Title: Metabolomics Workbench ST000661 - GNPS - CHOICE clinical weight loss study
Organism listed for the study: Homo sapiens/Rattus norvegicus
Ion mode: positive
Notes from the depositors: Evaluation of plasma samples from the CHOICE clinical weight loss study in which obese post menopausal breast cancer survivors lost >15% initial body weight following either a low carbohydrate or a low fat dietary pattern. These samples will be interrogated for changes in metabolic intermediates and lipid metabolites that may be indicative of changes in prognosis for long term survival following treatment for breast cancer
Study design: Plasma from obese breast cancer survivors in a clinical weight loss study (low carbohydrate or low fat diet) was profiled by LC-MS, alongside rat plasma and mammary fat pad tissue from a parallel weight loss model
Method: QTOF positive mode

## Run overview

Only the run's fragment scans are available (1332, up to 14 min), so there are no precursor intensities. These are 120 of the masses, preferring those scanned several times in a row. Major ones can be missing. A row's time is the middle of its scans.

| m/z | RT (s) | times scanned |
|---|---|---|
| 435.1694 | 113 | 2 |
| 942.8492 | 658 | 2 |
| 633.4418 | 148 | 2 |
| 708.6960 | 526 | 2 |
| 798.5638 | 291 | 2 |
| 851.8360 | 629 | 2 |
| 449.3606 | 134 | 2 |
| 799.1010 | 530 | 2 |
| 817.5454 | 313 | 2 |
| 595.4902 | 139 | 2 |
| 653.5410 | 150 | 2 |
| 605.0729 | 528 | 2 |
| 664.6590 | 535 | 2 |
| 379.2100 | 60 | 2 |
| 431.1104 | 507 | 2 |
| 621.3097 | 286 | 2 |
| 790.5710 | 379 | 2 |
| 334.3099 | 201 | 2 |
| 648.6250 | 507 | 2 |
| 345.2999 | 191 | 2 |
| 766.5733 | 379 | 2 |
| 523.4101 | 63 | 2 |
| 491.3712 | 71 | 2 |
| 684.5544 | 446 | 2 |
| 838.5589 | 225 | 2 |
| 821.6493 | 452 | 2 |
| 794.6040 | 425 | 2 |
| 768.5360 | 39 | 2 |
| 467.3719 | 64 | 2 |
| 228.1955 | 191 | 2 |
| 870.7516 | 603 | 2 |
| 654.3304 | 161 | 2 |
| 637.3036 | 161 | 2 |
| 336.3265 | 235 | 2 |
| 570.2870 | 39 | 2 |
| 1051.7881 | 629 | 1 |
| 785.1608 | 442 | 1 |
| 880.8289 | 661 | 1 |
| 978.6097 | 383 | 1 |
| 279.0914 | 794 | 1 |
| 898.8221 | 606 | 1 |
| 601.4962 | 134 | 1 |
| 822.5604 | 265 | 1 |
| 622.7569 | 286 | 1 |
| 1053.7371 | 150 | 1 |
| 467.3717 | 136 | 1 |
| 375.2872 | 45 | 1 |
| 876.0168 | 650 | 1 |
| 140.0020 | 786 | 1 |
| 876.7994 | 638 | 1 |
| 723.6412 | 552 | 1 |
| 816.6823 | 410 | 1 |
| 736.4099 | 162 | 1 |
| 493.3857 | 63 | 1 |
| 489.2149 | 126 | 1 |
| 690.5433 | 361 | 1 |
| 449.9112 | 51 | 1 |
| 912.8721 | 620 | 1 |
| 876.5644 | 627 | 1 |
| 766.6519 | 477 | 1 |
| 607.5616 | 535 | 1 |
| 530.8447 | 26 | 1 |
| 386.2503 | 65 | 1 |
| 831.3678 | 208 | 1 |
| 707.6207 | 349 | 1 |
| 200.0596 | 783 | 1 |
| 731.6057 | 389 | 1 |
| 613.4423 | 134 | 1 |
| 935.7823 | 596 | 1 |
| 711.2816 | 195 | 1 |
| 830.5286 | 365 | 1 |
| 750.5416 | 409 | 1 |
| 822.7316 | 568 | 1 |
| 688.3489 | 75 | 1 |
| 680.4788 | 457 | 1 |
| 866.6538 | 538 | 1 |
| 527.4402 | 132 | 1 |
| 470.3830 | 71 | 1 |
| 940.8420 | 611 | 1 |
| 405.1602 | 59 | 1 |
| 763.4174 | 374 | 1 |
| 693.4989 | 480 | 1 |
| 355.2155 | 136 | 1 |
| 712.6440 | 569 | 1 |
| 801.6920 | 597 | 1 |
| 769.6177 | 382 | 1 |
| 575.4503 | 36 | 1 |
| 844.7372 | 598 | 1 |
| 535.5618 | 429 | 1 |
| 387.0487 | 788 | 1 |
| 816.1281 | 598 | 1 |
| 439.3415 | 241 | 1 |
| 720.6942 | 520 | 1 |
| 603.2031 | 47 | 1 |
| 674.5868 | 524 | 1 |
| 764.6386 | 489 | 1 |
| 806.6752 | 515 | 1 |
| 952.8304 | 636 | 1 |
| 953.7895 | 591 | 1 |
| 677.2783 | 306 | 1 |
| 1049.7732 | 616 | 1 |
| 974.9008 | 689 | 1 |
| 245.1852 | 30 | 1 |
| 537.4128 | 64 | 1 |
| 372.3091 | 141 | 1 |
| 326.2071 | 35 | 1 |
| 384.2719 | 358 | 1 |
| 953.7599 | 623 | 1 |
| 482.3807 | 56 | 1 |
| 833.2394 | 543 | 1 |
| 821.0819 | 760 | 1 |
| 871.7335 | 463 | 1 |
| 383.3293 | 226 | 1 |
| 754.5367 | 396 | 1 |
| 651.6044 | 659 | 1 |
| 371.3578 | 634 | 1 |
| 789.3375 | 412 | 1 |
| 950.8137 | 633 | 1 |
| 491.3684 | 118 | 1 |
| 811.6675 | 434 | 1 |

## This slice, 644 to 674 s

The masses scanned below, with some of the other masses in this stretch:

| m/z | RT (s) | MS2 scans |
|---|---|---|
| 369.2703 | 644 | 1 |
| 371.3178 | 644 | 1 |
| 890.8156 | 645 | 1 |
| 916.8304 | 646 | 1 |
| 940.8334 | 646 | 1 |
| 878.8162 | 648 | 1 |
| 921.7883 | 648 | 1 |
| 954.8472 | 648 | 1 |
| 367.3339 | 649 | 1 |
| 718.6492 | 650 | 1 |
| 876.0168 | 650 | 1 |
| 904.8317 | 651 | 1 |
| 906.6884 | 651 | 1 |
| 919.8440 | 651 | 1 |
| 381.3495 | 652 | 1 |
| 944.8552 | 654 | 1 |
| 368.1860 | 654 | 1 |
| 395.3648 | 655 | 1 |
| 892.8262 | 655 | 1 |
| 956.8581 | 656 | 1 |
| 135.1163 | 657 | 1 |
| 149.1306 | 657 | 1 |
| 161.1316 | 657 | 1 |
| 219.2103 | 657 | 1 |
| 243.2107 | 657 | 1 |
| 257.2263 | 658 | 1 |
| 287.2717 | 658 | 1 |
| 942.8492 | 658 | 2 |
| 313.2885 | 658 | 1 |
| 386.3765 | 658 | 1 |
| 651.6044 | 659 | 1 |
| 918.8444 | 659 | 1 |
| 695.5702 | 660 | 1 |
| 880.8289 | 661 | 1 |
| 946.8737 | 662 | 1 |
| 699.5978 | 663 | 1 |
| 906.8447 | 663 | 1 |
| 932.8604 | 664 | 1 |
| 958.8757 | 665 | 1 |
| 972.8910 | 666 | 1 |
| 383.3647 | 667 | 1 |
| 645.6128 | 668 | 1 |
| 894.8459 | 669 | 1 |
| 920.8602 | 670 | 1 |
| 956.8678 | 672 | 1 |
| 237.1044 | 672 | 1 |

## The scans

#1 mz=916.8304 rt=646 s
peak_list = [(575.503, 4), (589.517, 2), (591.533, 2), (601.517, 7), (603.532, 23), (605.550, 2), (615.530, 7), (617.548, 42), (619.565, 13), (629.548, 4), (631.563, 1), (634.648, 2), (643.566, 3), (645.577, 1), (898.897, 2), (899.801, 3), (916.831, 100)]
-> [M+NH4]+ of TG 55:3, C58H106O6 (rule-based lipid annotation).
Peak assignments: 916.831 precursor; 643.566 C42H75O4+; 629.548 C41H73O4+; 619.565 C40H75O4+; 617.548 C40H73O4+; 605.550 C39H73O4+; 603.532 C39H71O4+; 601.517 C39H69O4+; 591.533 C38H71O4+; 589.517 C38H69O4+; 575.503 C37H67O4+

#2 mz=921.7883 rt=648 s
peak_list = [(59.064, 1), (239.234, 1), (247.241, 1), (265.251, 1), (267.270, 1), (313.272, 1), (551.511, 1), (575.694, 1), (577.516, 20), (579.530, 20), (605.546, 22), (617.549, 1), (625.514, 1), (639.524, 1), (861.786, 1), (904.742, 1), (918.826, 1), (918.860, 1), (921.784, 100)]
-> Comes out with scan 1, and the two masses fit one molecule, C58H106O6, as [M+NH4]+ there and [M+Na]+ here. So this ion is probably C58H106NaO6+.
Peak assignments: 921.784 precursor; 625.514 C39H70NaO4+; 605.546 C37H74NaO4+; 579.530 C35H72NaO4+; 577.516 C35H70NaO4+; 265.251 C16H34NaO+

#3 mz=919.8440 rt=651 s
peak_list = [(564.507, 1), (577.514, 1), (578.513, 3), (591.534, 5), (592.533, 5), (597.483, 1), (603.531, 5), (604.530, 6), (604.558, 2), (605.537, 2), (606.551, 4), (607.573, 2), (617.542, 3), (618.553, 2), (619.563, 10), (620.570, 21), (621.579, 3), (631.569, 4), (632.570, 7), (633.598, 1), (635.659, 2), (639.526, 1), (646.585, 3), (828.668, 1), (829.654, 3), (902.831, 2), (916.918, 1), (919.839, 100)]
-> Best ion formula, uncertain: C58H112NO6+. The selected precursor is its M+1 isotope peak.

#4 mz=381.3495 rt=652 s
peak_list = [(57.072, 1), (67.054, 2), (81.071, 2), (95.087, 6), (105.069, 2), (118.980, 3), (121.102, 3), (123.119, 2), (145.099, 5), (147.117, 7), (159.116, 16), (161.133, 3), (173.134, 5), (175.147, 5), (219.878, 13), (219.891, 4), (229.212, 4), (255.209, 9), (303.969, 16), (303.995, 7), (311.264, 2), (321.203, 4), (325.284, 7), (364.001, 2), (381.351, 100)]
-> Fragments with one fitting formula: 161.133 C12H17+, 159.116 C12H15+, 147.117 C11H15+, 121.102 C9H13+, 67.054 C5H7+. Formula: undetermined. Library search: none.

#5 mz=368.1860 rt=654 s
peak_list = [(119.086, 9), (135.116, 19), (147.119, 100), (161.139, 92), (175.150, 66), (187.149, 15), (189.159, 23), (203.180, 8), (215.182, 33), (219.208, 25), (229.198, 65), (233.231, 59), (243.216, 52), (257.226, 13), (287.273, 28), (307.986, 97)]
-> Best ion formula, uncertain: C22H26NO4+. A better scan would help confirm this. Much of the strong signal is not assigned to this ion.

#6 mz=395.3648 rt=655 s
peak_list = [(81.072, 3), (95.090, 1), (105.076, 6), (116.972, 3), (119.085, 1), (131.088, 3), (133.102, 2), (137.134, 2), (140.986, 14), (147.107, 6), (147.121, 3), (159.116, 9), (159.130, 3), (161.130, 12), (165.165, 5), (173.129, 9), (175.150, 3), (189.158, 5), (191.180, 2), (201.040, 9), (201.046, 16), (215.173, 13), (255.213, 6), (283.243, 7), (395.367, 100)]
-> Fragments with one fitting formula: 165.165 C12H21+, 159.116 C12H15+, 119.085 C9H11+. Formula: undetermined. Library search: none.

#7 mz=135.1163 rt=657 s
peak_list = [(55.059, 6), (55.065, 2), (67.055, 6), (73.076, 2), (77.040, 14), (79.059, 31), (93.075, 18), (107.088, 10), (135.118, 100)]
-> Losses from the precursor: C5H8 to 67.055. Fragments with one fitting formula: 67.055 C5H7+. Formula: undetermined. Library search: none.

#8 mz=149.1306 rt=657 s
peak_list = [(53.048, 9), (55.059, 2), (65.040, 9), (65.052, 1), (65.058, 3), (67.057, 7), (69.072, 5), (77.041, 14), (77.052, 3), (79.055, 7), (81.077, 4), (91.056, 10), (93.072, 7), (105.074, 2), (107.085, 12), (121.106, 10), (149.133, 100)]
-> Losses from the precursor: C3H6 to 107.085. Fragments with one fitting formula: 107.085 C8H11+. Formula: undetermined. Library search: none.

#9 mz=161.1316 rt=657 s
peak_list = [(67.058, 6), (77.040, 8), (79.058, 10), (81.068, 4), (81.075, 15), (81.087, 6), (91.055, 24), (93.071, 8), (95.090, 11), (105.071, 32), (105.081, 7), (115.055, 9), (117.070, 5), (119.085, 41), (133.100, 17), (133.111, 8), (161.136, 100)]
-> Losses from the precursor: C2H4 to 133.100, C3H6 to 119.085. Fragments with one fitting formula: 117.070 C9H9+. Formula: undetermined. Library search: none.

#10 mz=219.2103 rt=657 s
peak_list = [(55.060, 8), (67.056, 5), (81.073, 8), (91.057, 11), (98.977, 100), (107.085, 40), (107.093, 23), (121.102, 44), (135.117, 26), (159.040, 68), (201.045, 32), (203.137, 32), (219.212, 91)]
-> Best ion formula, uncertain: C16H27+. A better scan would help confirm this. Much of the strong signal is not assigned to this ion.

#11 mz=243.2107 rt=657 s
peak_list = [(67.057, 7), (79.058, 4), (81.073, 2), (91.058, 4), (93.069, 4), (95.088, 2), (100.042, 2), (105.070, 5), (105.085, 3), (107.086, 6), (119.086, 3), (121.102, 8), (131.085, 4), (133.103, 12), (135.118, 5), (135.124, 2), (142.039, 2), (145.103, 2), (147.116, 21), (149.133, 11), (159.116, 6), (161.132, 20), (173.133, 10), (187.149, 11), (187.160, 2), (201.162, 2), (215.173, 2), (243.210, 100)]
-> Best ion formula, uncertain: C18H27+. A better scan would help confirm this.

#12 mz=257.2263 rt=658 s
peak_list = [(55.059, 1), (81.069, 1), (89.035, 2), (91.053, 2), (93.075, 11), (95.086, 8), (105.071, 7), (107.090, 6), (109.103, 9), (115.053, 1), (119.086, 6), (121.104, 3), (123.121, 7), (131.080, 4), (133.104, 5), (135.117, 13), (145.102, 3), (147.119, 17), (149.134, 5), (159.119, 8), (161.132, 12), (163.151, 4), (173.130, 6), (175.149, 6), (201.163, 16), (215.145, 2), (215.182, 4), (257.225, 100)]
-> Ion formula C19H29+; adduct and structure open.

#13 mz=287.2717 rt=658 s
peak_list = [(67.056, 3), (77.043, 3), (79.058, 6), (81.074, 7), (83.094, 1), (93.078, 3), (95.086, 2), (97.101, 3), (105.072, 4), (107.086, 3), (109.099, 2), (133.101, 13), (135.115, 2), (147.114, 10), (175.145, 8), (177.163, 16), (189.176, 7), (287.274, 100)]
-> Best ion formula, uncertain: C21H35+. A better scan would help confirm this.

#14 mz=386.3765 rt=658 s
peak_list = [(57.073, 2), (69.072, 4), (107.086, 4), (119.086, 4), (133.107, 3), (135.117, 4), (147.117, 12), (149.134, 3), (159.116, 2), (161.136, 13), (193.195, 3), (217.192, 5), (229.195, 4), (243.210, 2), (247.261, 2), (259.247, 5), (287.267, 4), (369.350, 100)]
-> Best ion formula, uncertain: C27H48N+. This ion alone may not settle the call.

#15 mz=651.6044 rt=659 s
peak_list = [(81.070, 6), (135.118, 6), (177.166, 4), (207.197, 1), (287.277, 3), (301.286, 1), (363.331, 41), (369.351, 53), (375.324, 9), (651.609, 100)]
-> A weak lead: CE 18:1, C45H78O2, [M+H]+. A better scan would help confirm this. (p = 0.63).
Peak assignments: 651.609 precursor; 375.324 C25H43O2+; 369.351 C27H45+; 81.070 C6H9+

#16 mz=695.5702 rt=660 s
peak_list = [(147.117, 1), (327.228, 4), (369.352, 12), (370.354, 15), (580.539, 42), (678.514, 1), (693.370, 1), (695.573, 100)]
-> Comes out with scan 15, and together they fit one molecule, C45H78O2, as [M+H]+ there and [M+2Na-H]+ here. Without that clue: Best ion formula, uncertain: C47H76NaO2+. This ion alone may not settle the call.

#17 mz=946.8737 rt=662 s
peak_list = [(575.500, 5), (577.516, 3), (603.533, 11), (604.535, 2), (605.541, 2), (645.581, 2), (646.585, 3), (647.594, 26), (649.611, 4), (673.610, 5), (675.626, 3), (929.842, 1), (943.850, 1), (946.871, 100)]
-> Best ion formula, uncertain: C60H114NO6+. The selected precursor is its M+2 isotope peak.

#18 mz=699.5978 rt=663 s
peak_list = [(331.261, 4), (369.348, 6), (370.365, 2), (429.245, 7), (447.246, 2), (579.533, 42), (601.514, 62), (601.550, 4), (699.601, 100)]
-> Likely inorganic or metal-containing ion. (p = 0.80)

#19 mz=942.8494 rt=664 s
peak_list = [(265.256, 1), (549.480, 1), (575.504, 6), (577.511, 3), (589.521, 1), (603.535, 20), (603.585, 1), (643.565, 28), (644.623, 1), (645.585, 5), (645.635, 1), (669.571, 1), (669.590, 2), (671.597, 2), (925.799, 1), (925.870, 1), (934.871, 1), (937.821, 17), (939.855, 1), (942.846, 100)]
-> [M+NH4]+ of TG 57:4, C60H108O6 (rule-based lipid annotation).
Peak assignments: 942.846 precursor; 671.597 C44H79O4+; 645.585 C42H77O4+; 643.565 C42H75O4+; 603.535 C39H71O4+; 589.521 C38H69O4+; 575.504 C37H67O4+

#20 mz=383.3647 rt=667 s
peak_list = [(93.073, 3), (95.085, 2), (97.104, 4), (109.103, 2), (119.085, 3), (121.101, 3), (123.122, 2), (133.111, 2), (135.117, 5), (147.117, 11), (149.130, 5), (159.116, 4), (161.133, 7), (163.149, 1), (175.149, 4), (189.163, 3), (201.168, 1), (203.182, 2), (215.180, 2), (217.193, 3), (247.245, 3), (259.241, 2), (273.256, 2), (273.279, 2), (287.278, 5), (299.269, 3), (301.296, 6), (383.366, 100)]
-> Ion formula C28H47+; adduct and structure open. A better scan would help confirm this.

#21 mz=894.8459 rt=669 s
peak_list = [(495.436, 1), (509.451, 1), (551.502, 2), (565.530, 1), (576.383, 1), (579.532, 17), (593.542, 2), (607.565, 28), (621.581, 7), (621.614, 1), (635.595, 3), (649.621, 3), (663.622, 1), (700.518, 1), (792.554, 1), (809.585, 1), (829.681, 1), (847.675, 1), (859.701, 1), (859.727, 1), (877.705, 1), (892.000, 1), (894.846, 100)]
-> triacylglycerol; TG 53:0; C56H108O6; [M+NH4]+.
Peak assignments: 894.846 precursor; 635.595 C41H79O4+; 621.581 C40H77O4+; 607.565 C39H75O4+; 579.532 C37H71O4+; 551.502 C35H67O4+

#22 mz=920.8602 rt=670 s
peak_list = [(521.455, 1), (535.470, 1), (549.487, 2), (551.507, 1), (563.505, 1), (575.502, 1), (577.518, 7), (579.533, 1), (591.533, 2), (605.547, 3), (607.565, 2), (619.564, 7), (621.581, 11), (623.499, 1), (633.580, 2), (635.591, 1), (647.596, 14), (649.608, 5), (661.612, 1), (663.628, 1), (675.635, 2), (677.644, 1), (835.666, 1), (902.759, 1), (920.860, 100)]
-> Lipid: TG 55:1 (C58H110O6, [M+NH4]+).
Peak assignments: 920.860 precursor; 677.644 C44H85O4+; 663.628 C43H83O4+; 661.612 C43H81O4+; 647.596 C42H79O4+; 633.580 C41H77O4+; 621.581 C40H77O4+; 619.564 C40H75O4+; 607.565 C39H75O4+; 591.533 C38H71O4+; 579.533 C37H71O4+; 577.518 C37H69O4+; 563.505 C36H67O4+; 549.487 C35H65O4+; 535.470 C34H63O4+; 521.455 C33H61O4+

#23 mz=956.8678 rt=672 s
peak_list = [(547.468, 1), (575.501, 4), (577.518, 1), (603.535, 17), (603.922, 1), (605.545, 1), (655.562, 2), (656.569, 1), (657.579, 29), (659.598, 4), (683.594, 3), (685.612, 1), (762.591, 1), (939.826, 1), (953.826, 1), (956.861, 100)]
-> Likely formula C61H110O6 ([M+NH4]+, ion C61H114NO6+). (p = 0.97). Likely class: Glycerolipids.
Peak assignments: 956.861 precursor; 685.612 C45H81O4+; 683.594 C45H79O4+; 659.598 C43H79O4+; 657.579 C43H77O4+; 603.535 C39H71O4+; 577.518 C37H69O4+; 575.501 C37H67O4+

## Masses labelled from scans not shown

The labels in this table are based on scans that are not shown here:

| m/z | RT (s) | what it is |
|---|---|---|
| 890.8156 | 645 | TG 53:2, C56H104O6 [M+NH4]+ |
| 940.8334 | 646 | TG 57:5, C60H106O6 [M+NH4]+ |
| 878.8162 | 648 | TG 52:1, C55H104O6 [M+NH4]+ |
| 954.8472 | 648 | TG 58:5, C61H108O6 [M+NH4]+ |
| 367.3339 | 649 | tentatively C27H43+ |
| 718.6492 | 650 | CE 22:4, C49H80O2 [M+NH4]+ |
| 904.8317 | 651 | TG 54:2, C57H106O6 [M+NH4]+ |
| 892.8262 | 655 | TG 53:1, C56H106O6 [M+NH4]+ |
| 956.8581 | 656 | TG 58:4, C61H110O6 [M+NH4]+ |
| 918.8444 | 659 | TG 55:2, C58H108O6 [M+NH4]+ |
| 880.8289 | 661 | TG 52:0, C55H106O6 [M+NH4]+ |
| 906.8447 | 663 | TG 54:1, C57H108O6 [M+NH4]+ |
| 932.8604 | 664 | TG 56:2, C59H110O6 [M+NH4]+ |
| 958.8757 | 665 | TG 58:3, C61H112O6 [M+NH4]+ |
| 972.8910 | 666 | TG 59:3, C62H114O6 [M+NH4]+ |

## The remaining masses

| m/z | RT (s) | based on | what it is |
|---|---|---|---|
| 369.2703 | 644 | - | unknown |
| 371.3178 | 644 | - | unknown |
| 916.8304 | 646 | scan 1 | TG 55:3, C58H106O6 [M+NH4]+ |
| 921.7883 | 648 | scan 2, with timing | probably [M+Na]+ of the molecule that gives 916.8304 (TG 55:3) |
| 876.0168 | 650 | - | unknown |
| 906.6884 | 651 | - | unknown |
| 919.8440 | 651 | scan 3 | perhaps an isotope peak of C58H112NO6+ |
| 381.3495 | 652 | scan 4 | unknown |
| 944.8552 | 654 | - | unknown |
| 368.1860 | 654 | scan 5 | tentatively C22H26NO4+ (the spectrum may be mixed) |
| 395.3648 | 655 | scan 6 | unknown |
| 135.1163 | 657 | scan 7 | unknown |
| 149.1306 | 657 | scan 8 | unknown |
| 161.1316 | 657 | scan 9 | unknown |
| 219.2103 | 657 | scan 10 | tentatively C16H27+ (the spectrum may be mixed) |
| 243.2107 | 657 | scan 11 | tentatively C18H27+ |
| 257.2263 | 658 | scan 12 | probably C19H29+ |
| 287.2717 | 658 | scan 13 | tentatively C21H35+ |
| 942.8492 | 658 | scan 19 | TG 57:4, C60H108O6 [M+NH4]+ |
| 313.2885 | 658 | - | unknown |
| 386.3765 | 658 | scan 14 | tentatively C27H48N+ |
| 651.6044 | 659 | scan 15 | tentatively CE 18:1, C45H78O2 [M+H]+ |
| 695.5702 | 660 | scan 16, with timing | tentatively C47H76NaO2+, though it may just be [M+2Na-H]+ of the molecule that gives 651.6044 (tentatively CE 18:1) |
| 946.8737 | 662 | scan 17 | perhaps an isotope peak of C60H114NO6+ |
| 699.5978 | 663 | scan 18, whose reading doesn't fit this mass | unknown |
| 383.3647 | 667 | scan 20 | probably C28H47+ |
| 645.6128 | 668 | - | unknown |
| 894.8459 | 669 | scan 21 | TG 53:0, C56H108O6 [M+NH4]+ |
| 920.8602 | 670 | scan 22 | TG 55:1, C58H110O6 [M+NH4]+ |
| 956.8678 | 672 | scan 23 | probably C61H110O6 [M+NH4]+ |
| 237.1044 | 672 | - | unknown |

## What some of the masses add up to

- At 646 s, 2 masses probably come from one molecule, TG 55:3 (C58H106O6): 916.8304 [M+NH4]+ and 921.7883 [M+Na]+.